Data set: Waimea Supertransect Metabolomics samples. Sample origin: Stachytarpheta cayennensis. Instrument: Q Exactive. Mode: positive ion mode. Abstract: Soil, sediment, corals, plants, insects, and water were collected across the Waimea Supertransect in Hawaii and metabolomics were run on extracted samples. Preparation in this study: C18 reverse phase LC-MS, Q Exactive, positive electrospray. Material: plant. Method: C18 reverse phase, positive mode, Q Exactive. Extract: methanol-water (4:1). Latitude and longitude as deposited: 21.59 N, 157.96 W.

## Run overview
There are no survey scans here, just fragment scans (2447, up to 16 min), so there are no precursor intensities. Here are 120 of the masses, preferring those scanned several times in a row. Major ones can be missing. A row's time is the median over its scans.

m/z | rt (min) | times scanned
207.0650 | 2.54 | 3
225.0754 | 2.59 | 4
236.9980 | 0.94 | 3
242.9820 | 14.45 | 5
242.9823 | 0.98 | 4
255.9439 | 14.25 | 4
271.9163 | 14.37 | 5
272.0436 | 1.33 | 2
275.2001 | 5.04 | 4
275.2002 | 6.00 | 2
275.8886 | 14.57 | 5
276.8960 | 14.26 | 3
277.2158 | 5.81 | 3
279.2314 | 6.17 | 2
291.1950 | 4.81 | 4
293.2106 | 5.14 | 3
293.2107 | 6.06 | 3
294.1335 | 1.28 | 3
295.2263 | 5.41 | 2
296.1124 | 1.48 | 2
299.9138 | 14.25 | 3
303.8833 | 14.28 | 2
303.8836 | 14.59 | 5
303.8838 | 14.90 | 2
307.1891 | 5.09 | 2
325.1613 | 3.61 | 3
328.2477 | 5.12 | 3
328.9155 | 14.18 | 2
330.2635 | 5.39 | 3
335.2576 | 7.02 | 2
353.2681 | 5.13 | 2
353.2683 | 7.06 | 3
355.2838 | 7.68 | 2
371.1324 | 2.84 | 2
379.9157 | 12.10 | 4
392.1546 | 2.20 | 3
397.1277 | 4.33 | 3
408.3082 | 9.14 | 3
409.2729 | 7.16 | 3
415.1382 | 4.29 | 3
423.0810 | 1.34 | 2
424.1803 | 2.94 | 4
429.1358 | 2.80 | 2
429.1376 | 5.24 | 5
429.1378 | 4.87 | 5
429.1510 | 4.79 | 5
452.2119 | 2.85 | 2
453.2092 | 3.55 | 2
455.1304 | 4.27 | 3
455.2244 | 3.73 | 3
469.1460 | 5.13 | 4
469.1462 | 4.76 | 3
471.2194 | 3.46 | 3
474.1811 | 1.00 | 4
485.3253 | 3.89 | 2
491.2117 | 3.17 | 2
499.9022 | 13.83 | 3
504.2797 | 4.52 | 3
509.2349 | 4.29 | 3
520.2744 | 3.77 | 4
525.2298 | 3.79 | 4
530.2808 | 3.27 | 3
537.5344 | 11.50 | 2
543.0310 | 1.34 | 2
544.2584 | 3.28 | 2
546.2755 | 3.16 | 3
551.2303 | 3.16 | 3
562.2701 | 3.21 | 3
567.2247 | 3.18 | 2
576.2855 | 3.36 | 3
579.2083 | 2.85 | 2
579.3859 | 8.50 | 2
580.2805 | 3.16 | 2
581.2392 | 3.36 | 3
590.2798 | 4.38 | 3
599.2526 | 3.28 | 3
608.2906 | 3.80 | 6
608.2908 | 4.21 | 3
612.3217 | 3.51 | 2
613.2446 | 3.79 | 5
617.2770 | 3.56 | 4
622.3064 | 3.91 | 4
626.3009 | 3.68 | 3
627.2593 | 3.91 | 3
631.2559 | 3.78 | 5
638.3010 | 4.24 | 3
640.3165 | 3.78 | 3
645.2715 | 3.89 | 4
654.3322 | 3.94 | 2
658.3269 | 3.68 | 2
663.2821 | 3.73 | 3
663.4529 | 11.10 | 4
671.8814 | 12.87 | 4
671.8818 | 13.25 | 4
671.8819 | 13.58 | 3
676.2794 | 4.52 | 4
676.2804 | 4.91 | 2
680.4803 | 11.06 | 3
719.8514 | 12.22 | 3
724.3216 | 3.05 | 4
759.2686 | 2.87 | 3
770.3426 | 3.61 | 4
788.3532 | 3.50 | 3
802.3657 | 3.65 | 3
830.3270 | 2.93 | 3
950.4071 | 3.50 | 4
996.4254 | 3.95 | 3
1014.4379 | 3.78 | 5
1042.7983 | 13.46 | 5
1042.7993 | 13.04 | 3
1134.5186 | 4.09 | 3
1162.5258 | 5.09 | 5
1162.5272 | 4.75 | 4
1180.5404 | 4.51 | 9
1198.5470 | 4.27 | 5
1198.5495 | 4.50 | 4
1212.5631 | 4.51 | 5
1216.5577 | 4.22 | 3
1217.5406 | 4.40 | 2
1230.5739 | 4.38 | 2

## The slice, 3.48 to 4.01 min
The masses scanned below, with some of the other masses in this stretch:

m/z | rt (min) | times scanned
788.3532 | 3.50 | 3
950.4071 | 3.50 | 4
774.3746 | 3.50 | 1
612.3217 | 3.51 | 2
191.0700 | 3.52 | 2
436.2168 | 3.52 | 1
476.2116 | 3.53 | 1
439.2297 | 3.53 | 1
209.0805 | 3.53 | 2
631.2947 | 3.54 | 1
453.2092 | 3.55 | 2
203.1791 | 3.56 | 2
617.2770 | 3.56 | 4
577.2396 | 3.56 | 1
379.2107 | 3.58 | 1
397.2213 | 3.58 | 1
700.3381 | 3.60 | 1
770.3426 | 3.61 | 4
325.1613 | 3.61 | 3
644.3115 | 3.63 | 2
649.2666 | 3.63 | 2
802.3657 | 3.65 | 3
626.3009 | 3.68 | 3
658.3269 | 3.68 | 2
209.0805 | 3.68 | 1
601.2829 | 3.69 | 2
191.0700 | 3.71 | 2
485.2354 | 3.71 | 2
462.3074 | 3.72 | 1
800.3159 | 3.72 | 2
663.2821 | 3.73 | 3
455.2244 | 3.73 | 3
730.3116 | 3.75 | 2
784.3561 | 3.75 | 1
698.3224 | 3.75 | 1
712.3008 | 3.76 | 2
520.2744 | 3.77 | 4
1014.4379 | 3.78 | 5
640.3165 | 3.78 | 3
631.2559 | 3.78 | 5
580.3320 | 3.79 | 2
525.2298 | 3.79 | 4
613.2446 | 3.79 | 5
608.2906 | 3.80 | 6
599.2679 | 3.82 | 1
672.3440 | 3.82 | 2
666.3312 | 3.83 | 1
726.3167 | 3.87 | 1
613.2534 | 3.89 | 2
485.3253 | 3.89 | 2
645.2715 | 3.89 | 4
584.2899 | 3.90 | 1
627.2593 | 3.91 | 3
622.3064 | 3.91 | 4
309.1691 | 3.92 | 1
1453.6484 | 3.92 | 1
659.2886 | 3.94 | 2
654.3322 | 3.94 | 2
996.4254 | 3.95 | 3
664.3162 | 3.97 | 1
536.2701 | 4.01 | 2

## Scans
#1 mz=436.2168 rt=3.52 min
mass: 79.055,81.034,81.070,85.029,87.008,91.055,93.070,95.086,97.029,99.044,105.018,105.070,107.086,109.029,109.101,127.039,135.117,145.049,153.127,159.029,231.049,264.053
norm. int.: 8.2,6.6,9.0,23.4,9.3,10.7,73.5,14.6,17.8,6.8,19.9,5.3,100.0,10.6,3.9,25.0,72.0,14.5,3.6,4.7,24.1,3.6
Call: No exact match. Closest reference: 2-(hydroxymethyl)-6-[4-(hydroxymethyl)-1-propan-2-ylcyclohex-3-en-1-yl]oxyoxane-3,4,5-triol, CC(C)C1(OC2OC(CO)C(O)C(O)C2O)CC=C(CO)CC1 ([M+NH4]+ 350.2173), shifted by +86.0004 (+C3H2O3). Likely C19H30O10, observed as [M+NH4]+. Treat the relationship as a lead only.
Peak assignments: 231.049 = C9H11O7+; 153.127 = C10H17O+; 145.049 = C6H9O4+; 135.117 = C10H15+; 127.039 = C6H7O3+; 109.101 = C8H13+; 107.086 = C8H11+; 105.070 = C8H9+; 97.029 = C5H5O2+; 95.086 = C7H11+; 93.070 = C7H9+; 91.055 = C7H7+; 85.029 = C4H5O2+; 81.070 = C6H9+; 81.034 = C5H5O+; 79.055 = C6H7+

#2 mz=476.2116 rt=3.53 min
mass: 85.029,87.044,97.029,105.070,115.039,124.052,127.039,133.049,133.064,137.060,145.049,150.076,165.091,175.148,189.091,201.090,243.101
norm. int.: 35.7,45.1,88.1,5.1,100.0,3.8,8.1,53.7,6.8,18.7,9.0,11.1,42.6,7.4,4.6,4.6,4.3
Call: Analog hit: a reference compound | CC(C)=CCc1cc(OC2OC(COC3OCC(O)(CO)C3O)C(O)C(O)C2O)ccc1O | [M+NH4]+ | delta -14.0157 | -CH2. Likely C21H30O11, observed as [M+NH4]+. The formula is firmer than the structure.
Peak assignments: 243.101 = C15H15O3+; 189.091 = C12H13O2+; 165.091 = C10H13O2+; 150.076 = C5H12NO4+; 145.049 = C6H9O4+; 137.060 = C8H9O2+; 133.049 = C5H9O4+; 127.039 = C6H7O3+; 115.039 = C5H7O3+; 97.029 = C5H5O2+; 87.044 = C4H7O2+; 85.029 = C4H5O2+

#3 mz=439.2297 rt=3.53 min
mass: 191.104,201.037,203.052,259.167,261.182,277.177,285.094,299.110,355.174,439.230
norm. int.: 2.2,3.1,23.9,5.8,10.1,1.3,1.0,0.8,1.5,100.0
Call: Ion C21H36NaO8+, likely [M+Na]+ of C21H36O8; structure open. Estimated probability 0.99.
Peak assignments: 439.230 = C21H36NaO8+ precursor; 355.174 = C16H28NaO7+ loss of C5H8O; 285.094 = C11H18NaO7+; 261.182 = C15H26NaO2+; 259.167 = C15H24NaO2+; 203.052 = C6H12NaO6+; 201.037 = C6H10NaO6+; 191.104 = C10H16NaO2+

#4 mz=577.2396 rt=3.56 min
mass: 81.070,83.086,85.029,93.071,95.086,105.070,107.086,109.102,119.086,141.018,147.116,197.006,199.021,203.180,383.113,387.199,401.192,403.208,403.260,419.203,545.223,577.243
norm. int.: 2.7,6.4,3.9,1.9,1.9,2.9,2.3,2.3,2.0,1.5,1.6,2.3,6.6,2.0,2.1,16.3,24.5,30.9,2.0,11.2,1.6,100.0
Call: Ion formula probably C31H38NaO9+. Estimated probability 0.51.
Peak assignments: 577.243 = C31H38NaO9+ precursor; 403.208 = C21H32NaO6+; 401.192 = C21H30NaO6+; 383.113 = C21H19O7+; 203.180 = C15H23+; 199.021 = C6H8NaO6+; 197.006 = C6H6NaO6+; 147.116 = C11H15+; 141.018 = C6H5O4+; 119.086 = C9H11+; 109.102 = C8H13+; 107.086 = C8H11+; 105.070 = C8H9+; 95.086 = C7H11+; 93.071 = C7H9+; 85.029 = C4H5O2+; 83.086 = C6H11+; 81.070 = C6H9+

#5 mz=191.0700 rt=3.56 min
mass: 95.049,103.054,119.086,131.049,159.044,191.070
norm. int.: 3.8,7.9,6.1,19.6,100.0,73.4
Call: Level 3: related to the [M+H-H2O]+ ion of Sinapyl alcohol, COc1cc(C=CCO)cc(OC)c1O, with -H2 (-2.0157 Da). Ion formula C11H11O3+. Treat the relationship as a lead only.
Peak assignments: 191.070 = C11H11O3+ precursor; 159.044 = C10H7O2+ loss of CH4O; 131.049 = C9H7O+ loss of C2H4O2; 119.086 = C9H11+ loss of C2O3; 103.054 = C8H7+ loss of C3H4O3; 95.049 = C6H7O+ loss of C5H4O2

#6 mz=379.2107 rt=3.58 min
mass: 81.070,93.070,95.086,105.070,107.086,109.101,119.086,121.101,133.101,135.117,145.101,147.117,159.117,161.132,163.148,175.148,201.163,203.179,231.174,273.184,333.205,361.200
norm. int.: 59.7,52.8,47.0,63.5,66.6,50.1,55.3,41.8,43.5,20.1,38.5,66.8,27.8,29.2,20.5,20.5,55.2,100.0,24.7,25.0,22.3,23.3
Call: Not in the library, but it fragments like 3-HYDROXY-4-(SUCCIN-2-YL)-CARYOLANE delta-LACTONE (CC12CCC3C(CC3(C)C)C3(C1)OC(=O)CC(C(=O)O)C3CC2) offset by +58.0055 = +C2H2O2. That gives C21H30O6 ([M+H]+). The formula is firmer than the structure.
Peak assignments: 361.200 = C21H29O5+ loss of H2O; 333.205 = C20H29O4+ loss of CH2O2; 203.179 = C15H23+; 201.163 = C15H21+; 175.148 = C13H19+; 161.132 = C12H17+; 159.117 = C12H15+; 147.117 = C11H15+; 145.101 = C11H13+; 135.117 = C10H15+; 133.101 = C10H13+; 121.101 = C9H13+; 119.086 = C9H11+; 109.101 = C8H13+; 107.086 = C8H11+; 105.070 = C8H9+; 95.086 = C7H11+; 93.070 = C7H9+; 81.070 = C6H9+

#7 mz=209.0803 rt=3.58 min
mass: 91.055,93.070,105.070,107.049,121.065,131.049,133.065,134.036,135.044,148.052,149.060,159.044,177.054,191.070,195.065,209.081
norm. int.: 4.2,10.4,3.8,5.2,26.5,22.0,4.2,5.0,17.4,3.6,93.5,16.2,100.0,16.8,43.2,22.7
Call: Composition C11H13O4+; not identified further. Estimated probability 1.00.
Peak assignments: 209.081 = C11H13O4+ precursor; 195.065 = C10H11O4+ loss of CH2; 191.070 = C11H11O3+ loss of H2O; 177.054 = C10H9O3+ loss of CH4O; 159.044 = C10H7O2+; 149.060 = C9H9O2+ loss of C2H4O2; 135.044 = C8H7O2+ loss of C3H6O2; 133.065 = C9H9O+ loss of C2H4O3; 131.049 = C9H7O+ loss of C2H6O3; 121.065 = C8H9O+ loss of C3H4O3; 107.049 = C7H7O+; 93.070 = C7H9+; 91.055 = C7H7+

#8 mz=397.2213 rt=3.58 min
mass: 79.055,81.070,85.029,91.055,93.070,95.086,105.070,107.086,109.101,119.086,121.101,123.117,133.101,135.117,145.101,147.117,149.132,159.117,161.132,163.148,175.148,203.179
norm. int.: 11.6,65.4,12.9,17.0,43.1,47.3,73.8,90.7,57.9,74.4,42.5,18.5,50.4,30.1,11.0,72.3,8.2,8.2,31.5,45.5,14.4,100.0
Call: Composition C21H33O7+; not identified further. Estimated probability 1.00.
Peak assignments: 203.179 = C15H23+; 175.148 = C13H19+; 163.148 = C12H19+; 161.132 = C12H17+; 159.117 = C12H15+; 149.132 = C11H17+; 147.117 = C11H15+; 145.101 = C11H13+; 135.117 = C10H15+; 133.101 = C10H13+; 123.117 = C9H15+; 121.101 = C9H13+; 119.086 = C9H11+; 109.101 = C8H13+; 107.086 = C8H11+; 105.070 = C8H9+; 95.086 = C7H11+; 93.070 = C7H9+; 91.055 = C7H7+; 85.029 = C4H5O2+; 81.070 = C6H9+; 79.055 = C6H7+

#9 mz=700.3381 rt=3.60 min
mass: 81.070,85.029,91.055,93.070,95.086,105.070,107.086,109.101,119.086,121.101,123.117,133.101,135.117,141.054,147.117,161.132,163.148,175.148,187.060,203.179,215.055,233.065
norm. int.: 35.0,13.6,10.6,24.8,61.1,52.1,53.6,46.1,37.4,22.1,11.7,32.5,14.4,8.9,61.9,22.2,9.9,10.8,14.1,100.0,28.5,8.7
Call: Level 4: C30H54NO17+.
Peak assignments: 233.065 = C9H13O7+; 215.055 = C9H11O6+; 203.179 = C15H23+; 187.060 = C8H11O5+; 175.148 = C13H19+; 163.148 = C12H19+; 161.132 = C12H17+; 147.117 = C11H15+; 141.054 = C7H9O3+; 135.117 = C10H15+; 133.101 = C10H13+; 123.117 = C9H15+; 121.101 = C9H13+; 119.086 = C9H11+; 109.101 = C8H13+; 107.086 = C8H11+; 105.070 = C8H9+; 95.086 = C7H11+; 93.070 = C7H9+; 91.055 = C7H7+; 85.029 = C4H5O2+; 81.070 = C6H9+

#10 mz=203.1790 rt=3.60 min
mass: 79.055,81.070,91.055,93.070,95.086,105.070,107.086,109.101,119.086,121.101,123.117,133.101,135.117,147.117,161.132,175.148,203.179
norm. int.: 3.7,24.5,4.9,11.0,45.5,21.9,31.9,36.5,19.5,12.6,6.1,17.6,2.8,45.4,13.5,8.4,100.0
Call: Composition C15H23+; not identified further. Estimated probability 1.00.
Peak assignments: 203.179 = C15H23+ precursor; 175.148 = C13H19+ loss of C2H4; 161.132 = C12H17+ loss of C3H6; 147.117 = C11H15+ loss of C4H8; 135.117 = C10H15+ loss of C5H8; 133.101 = C10H13+ loss of C5H10; 123.117 = C9H15+ loss of C6H8; 121.101 = C9H13+ loss of C6H10; 119.086 = C9H11+ loss of C6H12; 109.101 = C8H13+ loss of C7H10; 107.086 = C8H11+ loss of C7H12; 105.070 = C8H9+ loss of C7H14; 95.086 = C7H11+; 93.070 = C7H9+; 91.055 = C7H7+; 81.070 = C6H9+; 79.055 = C6H7+

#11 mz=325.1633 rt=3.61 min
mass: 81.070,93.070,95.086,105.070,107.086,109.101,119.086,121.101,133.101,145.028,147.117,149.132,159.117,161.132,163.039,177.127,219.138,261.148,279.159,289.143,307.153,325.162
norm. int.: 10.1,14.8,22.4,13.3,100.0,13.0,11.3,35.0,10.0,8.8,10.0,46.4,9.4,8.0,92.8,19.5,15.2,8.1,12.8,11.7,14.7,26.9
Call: Composition C17H25O6+; not identified further. This ion alone may not settle the call. Estimated probability 0.91.
Peak assignments: 325.162 = C17H25O6+ precursor; 307.153 = C17H23O5+ loss of H2O; 289.143 = C17H21O4+ loss of 2 H2O; 279.159 = C16H23O4+ loss of CH2O2; 261.148 = C16H21O3+ loss of CH2O2 + H2O; 219.138 = C14H19O2+; 177.127 = C12H17O+; 163.039 = C9H7O3+; 161.132 = C12H17+; 159.117 = C12H15+; 149.132 = C11H17+; 147.117 = C11H15+; 145.028 = C9H5O2+; 133.101 = C10H13+; 121.101 = C9H13+; 119.086 = C9H11+; 109.101 = C8H13+; 107.086 = C8H11+; 105.070 = C8H9+; 95.086 = C7H11+; 93.070 = C7H9+; 81.070 = C6H9+

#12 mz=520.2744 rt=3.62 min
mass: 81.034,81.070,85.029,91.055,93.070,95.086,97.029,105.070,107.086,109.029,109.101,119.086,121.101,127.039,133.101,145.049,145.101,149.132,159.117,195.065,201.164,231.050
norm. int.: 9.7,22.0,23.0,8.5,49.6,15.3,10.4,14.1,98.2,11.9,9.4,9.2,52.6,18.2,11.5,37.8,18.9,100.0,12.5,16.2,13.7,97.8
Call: Ion C24H42NO11+, likely [M+NH4]+ of C24H38O11; structure open. Estimated probability 1.00.
Peak assignments: 231.050 = C9H11O7+; 201.164 = C15H21+; 195.065 = C10H11O4+; 159.117 = C12H15+; 149.132 = C11H17+; 145.101 = C11H13+; 145.049 = C6H9O4+; 133.101 = C10H13+; 127.039 = C6H7O3+; 121.101 = C9H13+; 119.086 = C9H11+; 109.101 = C8H13+; 109.029 = C6H5O2+; 107.086 = C8H11+; 105.070 = C8H9+; 97.029 = C5H5O2+; 95.086 = C7H11+; 93.070 = C7H9+; 91.055 = C7H7+; 85.029 = C4H5O2+; 81.070 = C6H9+; 81.034 = C5H5O+

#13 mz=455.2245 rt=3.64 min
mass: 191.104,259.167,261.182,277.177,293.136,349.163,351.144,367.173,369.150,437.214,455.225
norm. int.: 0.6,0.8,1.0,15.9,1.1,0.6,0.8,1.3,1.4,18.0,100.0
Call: Ion C21H36NaO9+, likely [M+Na]+ of C21H36O9; structure open. Estimated probability 0.98.
Peak assignments: 455.225 = C21H36NaO9+ precursor; 437.214 = C21H34NaO8+ loss of H2O; 367.173 = C17H28NaO7+ loss of C4H8O2; 293.136 = C14H22NaO5+; 277.177 = C15H26NaO3+; 261.182 = C15H26NaO2+; 259.167 = C15H24NaO2+

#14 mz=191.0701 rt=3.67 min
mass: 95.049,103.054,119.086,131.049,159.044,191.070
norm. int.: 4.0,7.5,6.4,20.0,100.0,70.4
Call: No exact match. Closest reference: Sinapyl alcohol, COc1cc(C=CCO)cc(OC)c1O ([M+H-H2O]+ 193.0859), shifted by -2.0157 (-H2). Ion formula C11H11O3+. The link is tentative.
Peak assignments: 191.070 = C11H11O3+ precursor; 159.044 = C10H7O2+ loss of CH4O; 131.049 = C9H7O+ loss of C2H4O2; 119.086 = C9H11+ loss of C2O3; 103.054 = C8H7+ loss of C3H4O3; 95.049 = C6H7O+ loss of C5H4O2

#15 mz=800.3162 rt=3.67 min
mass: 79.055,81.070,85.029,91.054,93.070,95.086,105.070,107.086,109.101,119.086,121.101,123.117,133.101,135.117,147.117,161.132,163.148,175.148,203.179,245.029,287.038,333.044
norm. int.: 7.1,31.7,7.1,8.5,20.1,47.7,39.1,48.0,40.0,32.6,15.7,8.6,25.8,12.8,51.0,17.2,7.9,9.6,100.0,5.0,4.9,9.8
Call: Low-mass fragments fit 163.148 C12H19+, 161.132 C12H17+, 147.117 C11H15+, 135.117 C10H15+, 133.101 C10H13+, 123.117 C9H15+, 121.101 C9H13+, 119.086 C9H11+, 109.101 C8H13+, 107.086 C8H11+, 105.070 C8H9+, 95.086 C7H11+, 93.070 C7H9+, 91.054 C7H7+, 85.029 C4H5O2+, 81.070 C6H9+, 79.055 C6H7+. Formula: undetermined. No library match.

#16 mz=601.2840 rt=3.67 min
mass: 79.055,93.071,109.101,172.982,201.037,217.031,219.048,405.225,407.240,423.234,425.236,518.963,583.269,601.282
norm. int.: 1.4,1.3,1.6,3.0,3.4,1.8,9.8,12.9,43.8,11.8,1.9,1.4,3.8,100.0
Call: Ion C27H46NaO13+, likely [M+Na]+ of C27H46O13; structure open. Estimated probability 0.96.
Peak assignments: 601.282 = C27H46NaO13+ precursor; 423.234 = C21H36NaO7+; 407.240 = C21H36NaO6+; 405.225 = C21H34NaO6+; 219.048 = C6H12NaO7+; 201.037 = C6H10NaO6+

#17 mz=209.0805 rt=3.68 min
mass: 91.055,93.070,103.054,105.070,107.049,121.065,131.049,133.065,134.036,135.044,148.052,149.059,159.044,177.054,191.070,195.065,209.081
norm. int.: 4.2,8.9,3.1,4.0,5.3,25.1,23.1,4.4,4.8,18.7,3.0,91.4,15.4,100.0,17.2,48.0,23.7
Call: Composition C11H13O4+; not identified further. Estimated probability 1.00.
Peak assignments: 209.081 = C11H13O4+ precursor; 195.065 = C10H11O4+ loss of CH2; 191.070 = C11H11O3+ loss of H2O; 177.054 = C10H9O3+ loss of CH4O; 159.044 = C10H7O2+; 149.059 = C9H9O2+ loss of C2H4O2; 135.044 = C8H7O2+ loss of C3H6O2; 133.065 = C9H9O+ loss of C2H4O3; 131.049 = C9H7O+ loss of C2H6O3; 121.065 = C8H9O+ loss of C3H4O3; 107.049 = C7H7O+; 93.070 = C7H9+; 91.055 = C7H7+

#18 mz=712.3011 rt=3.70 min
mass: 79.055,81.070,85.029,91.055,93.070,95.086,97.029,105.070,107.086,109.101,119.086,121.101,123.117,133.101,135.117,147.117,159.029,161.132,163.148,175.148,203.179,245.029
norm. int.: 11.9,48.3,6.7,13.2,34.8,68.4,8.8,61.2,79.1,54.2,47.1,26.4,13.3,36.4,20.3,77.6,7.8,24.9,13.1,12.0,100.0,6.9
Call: C30H50NO18+ fits the precursor's mass; [M+NH4]+ of C30H46O18. Structure not assigned.
Peak assignments: 245.029 = C9H9O8+; 203.179 = C15H23+; 175.148 = C13H19+; 163.148 = C12H19+; 161.132 = C12H17+; 159.029 = C6H7O5+; 147.117 = C11H15+; 135.117 = C10H15+; 133.101 = C10H13+; 123.117 = C9H15+; 121.101 = C9H13+; 119.086 = C9H11+; 109.101 = C8H13+; 107.086 = C8H11+; 105.070 = C8H9+; 97.029 = C5H5O2+; 95.086 = C7H11+; 93.070 = C7H9+; 91.055 = C7H7+; 85.029 = C4H5O2+; 81.070 = C6H9+; 79.055 = C6H7+

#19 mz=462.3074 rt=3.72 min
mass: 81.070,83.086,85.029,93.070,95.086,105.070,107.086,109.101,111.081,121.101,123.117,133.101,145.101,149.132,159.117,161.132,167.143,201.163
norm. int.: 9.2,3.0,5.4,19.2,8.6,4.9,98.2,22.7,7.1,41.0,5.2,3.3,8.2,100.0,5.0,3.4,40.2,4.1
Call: Ion C23H44NO8+, likely [M+NH4]+ of C23H40O8; structure open. Estimated probability 0.83.
Peak assignments: 201.163 = C15H21+; 167.143 = C11H19O+; 159.117 = C12H15+; 149.132 = C11H17+; 145.101 = C11H13+; 123.117 = C9H15+; 121.101 = C9H13+; 111.081 = C7H11O+; 109.101 = C8H13+; 107.086 = C8H11+; 105.070 = C8H9+; 95.086 = C7H11+; 93.070 = C7H9+; 85.029 = C4H5O2+; 81.070 = C6H9+

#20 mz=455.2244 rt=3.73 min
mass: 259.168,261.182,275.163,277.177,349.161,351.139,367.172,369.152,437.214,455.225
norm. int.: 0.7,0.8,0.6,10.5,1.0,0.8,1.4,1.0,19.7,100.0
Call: Ion C21H36NaO9+, likely [M+Na]+ of C21H36O9; structure open. Estimated probability 0.99.
Peak assignments: 455.225 = C21H36NaO9+ precursor; 437.214 = C21H34NaO8+ loss of H2O; 369.152 = C16H26NaO8+ loss of C5H10O; 367.172 = C17H28NaO7+ loss of C4H8O2; 349.161 = C17H26NaO6+; 277.177 = C15H26NaO3+; 261.182 = C15H26NaO2+

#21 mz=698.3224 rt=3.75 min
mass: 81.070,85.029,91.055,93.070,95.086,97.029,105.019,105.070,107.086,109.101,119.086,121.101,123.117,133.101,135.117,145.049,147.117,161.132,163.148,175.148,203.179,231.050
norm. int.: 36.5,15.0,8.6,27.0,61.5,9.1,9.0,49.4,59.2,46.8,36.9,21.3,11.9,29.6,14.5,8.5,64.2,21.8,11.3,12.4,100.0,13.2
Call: Ion C30H52NO17+, likely [M+NH4]+ of C30H48O17; structure open. Estimated probability 0.74.
Peak assignments: 231.050 = C9H11O7+; 203.179 = C15H23+; 175.148 = C13H19+; 163.148 = C12H19+; 161.132 = C12H17+; 147.117 = C11H15+; 145.049 = C6H9O4+; 135.117 = C10H15+; 133.101 = C10H13+; 123.117 = C9H15+; 121.101 = C9H13+; 119.086 = C9H11+; 109.101 = C8H13+; 107.086 = C8H11+; 105.070 = C8H9+; 105.019 = C3H5O4+; 97.029 = C5H5O2+; 95.086 = C7H11+; 93.070 = C7H9+; 91.055 = C7H7+; 85.029 = C4H5O2+; 81.070 = C6H9+

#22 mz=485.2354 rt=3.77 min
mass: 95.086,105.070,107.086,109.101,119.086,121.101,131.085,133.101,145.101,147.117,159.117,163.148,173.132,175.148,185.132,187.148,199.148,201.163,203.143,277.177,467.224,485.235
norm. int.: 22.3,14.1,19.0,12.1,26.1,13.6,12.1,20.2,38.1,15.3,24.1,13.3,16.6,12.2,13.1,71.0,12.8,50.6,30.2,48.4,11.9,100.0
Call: Low-mass fragments fit 173.132 C13H17+, 163.148 C12H19+, 159.117 C12H15+, 147.117 C11H15+, 145.101 C11H13+, 133.101 C10H13+, 131.085 C10H11+, 121.101 C9H13+, 119.086 C9H11+, 109.101 C8H13+, 107.086 C8H11+, 105.070 C8H9+, 95.086 C7H11+. Formula: undetermined. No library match.

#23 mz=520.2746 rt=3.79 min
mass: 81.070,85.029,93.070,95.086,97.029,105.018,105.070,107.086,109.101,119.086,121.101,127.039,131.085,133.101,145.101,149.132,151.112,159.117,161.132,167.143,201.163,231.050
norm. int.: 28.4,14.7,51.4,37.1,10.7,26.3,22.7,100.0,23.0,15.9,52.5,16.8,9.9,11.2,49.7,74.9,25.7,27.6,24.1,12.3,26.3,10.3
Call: Ion C24H42NO11+, likely [M+NH4]+ of C24H38O11; structure open. Estimated probability 0.99.
Peak assignments: 231.050 = C9H11O7+; 201.163 = C15H21+; 167.143 = C11H19O+; 161.132 = C12H17+; 159.117 = C12H15+; 151.112 = C10H15O+; 149.132 = C11H17+; 145.101 = C11H13+; 133.101 = C10H13+; 131.085 = C10H11+; 127.039 = C6H7O3+; 121.101 = C9H13+; 119.086 = C9H11+; 109.101 = C8H13+; 107.086 = C8H11+; 105.070 = C8H9+; 105.018 = C3H5O4+; 97.029 = C5H5O2+; 95.086 = C7H11+; 93.070 = C7H9+; 85.029 = C4H5O2+; 81.070 = C6H9+

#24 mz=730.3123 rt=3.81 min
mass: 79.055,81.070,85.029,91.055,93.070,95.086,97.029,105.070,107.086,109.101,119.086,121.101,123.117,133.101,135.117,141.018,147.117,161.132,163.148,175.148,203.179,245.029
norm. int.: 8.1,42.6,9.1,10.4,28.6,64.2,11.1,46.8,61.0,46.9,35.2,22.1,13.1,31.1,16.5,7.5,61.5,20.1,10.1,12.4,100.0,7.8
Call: Formula only (level 4): C30H48O19, [M+NH4]+.
Peak assignments: 245.029 = C9H9O8+; 203.179 = C15H23+; 175.148 = C13H19+; 163.148 = C12H19+; 161.132 = C12H17+; 147.117 = C11H15+; 141.018 = C6H5O4+; 135.117 = C10H15+; 133.101 = C10H13+; 123.117 = C9H15+; 121.101 = C9H13+; 119.086 = C9H11+; 109.101 = C8H13+; 107.086 = C8H11+; 105.070 = C8H9+; 97.029 = C5H5O2+; 95.086 = C7H11+; 93.070 = C7H9+; 91.055 = C7H7+; 85.029 = C4H5O2+; 81.070 = C6H9+; 79.055 = C6H7+

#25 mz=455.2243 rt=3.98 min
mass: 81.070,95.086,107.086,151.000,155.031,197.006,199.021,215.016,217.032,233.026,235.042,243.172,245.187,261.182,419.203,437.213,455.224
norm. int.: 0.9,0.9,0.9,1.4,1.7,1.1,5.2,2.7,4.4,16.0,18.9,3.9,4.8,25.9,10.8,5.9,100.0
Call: Ion C21H36NaO9+, likely [M+Na]+ of C21H36O9; structure open. Estimated probability 0.97.
Peak assignments: 455.224 = C21H36NaO9+ precursor; 261.182 = C15H26NaO2+; 245.187 = C15H26NaO+; 243.172 = C15H24NaO+; 235.042 = C6H12NaO8+; 233.026 = C6H10NaO8+; 217.032 = C6H10NaO7+; 215.016 = C6H8NaO7+; 199.021 = C6H8NaO6+; 197.006 = C6H6NaO6+; 155.031 = C5H8NaO4+; 151.000 = C5H4NaO4+

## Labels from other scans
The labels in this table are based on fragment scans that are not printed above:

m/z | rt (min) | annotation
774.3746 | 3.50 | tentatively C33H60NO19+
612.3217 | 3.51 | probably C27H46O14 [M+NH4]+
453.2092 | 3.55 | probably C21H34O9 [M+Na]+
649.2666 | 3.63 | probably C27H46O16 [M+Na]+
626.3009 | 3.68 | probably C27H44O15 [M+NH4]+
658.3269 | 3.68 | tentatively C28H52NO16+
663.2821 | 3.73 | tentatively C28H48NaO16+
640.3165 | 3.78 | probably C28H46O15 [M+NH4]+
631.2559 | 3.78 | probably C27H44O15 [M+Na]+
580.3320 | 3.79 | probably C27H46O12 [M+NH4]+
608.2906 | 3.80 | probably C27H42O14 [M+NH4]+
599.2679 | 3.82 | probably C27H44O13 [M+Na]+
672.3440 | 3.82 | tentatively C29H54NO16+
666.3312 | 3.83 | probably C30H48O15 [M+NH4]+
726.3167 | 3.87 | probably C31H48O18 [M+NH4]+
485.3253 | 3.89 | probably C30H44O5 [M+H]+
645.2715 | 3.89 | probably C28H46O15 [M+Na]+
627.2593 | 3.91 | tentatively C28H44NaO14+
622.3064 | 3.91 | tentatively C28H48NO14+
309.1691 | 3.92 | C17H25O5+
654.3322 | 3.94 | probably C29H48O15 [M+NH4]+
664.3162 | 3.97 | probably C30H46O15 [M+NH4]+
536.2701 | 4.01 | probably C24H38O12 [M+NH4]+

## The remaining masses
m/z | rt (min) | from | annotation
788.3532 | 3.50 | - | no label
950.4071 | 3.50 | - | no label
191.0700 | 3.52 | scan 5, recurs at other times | C11H11O3+ (perhaps background, or a peak's tail)
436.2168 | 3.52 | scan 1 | probably C19H30O10 [M+NH4]+
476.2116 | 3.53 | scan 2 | probably C21H30O11 [M+NH4]+
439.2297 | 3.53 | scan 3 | probably C21H36O8 [M+Na]+
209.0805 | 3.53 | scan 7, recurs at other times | C11H13O4+ (perhaps background, or a peak's tail)
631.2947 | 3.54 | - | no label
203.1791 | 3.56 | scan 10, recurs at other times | C15H23+ (perhaps background, or a peak's tail)
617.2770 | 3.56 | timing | probably [M+Na]+ of the molecule that gives 612.3217 (C27H46O14)
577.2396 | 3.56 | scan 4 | tentatively C31H38NaO9+
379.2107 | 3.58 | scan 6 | probably C21H30O6 [M+H]+
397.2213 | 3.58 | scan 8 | C21H33O7+
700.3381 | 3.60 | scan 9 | C30H54NO17+
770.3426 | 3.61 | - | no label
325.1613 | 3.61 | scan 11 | probably C17H25O6+
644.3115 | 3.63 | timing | probably [M+NH4]+ of the molecule that gives 649.2666 (C27H46O16)
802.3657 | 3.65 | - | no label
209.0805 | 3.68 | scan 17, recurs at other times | C11H13O4+ (perhaps background, or a peak's tail)
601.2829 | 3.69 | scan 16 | probably C27H46O13 [M+Na]+
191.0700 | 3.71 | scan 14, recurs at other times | C11H11O3+ (perhaps background, or a peak's tail)
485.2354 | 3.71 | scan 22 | no label
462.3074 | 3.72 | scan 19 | probably C23H40O8 [M+NH4]+
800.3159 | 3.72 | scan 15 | no label
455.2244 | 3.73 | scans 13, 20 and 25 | probably C21H36O9 [M+Na]+
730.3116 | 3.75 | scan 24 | probably C30H48O19 [M+NH4]+
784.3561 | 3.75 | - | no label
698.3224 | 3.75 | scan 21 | probably C30H48O17 [M+NH4]+
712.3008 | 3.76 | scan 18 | probably C30H46O18 [M+NH4]+
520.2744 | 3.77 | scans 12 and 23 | probably C24H38O11 [M+NH4]+
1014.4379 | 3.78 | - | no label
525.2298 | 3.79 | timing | probably [M+Na]+ of the molecule that gives 520.2744 (C24H38O11)
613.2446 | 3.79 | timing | probably [M+Na]+ of the molecule that gives 608.2906 (C27H42O14)
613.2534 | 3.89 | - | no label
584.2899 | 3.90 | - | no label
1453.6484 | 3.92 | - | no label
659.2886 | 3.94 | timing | probably [M+Na]+ of the molecule that gives 654.3322 (C29H48O15)
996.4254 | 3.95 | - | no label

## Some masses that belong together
- At 3.51 min, 2 masses probably come from one molecule, C27H46O14: 612.3217 [M+NH4]+ and 617.2770 [M+Na]+.
- At 3.63 min, 2 masses probably come from one molecule, C27H46O16: 649.2666 [M+Na]+ and 644.3115 [M+NH4]+.
- At 3.77 min, 2 masses probably come from one molecule, C24H38O11: 520.2744 [M+NH4]+ and 525.2298 [M+Na]+.
- At 3.80 min, 2 masses probably come from one molecule, C27H42O14: 608.2906 [M+NH4]+ and 613.2446 [M+Na]+.
- At 3.94 min, 2 masses probably come from one molecule, C29H48O15: 654.3322 [M+NH4]+ and 659.2886 [M+Na]+.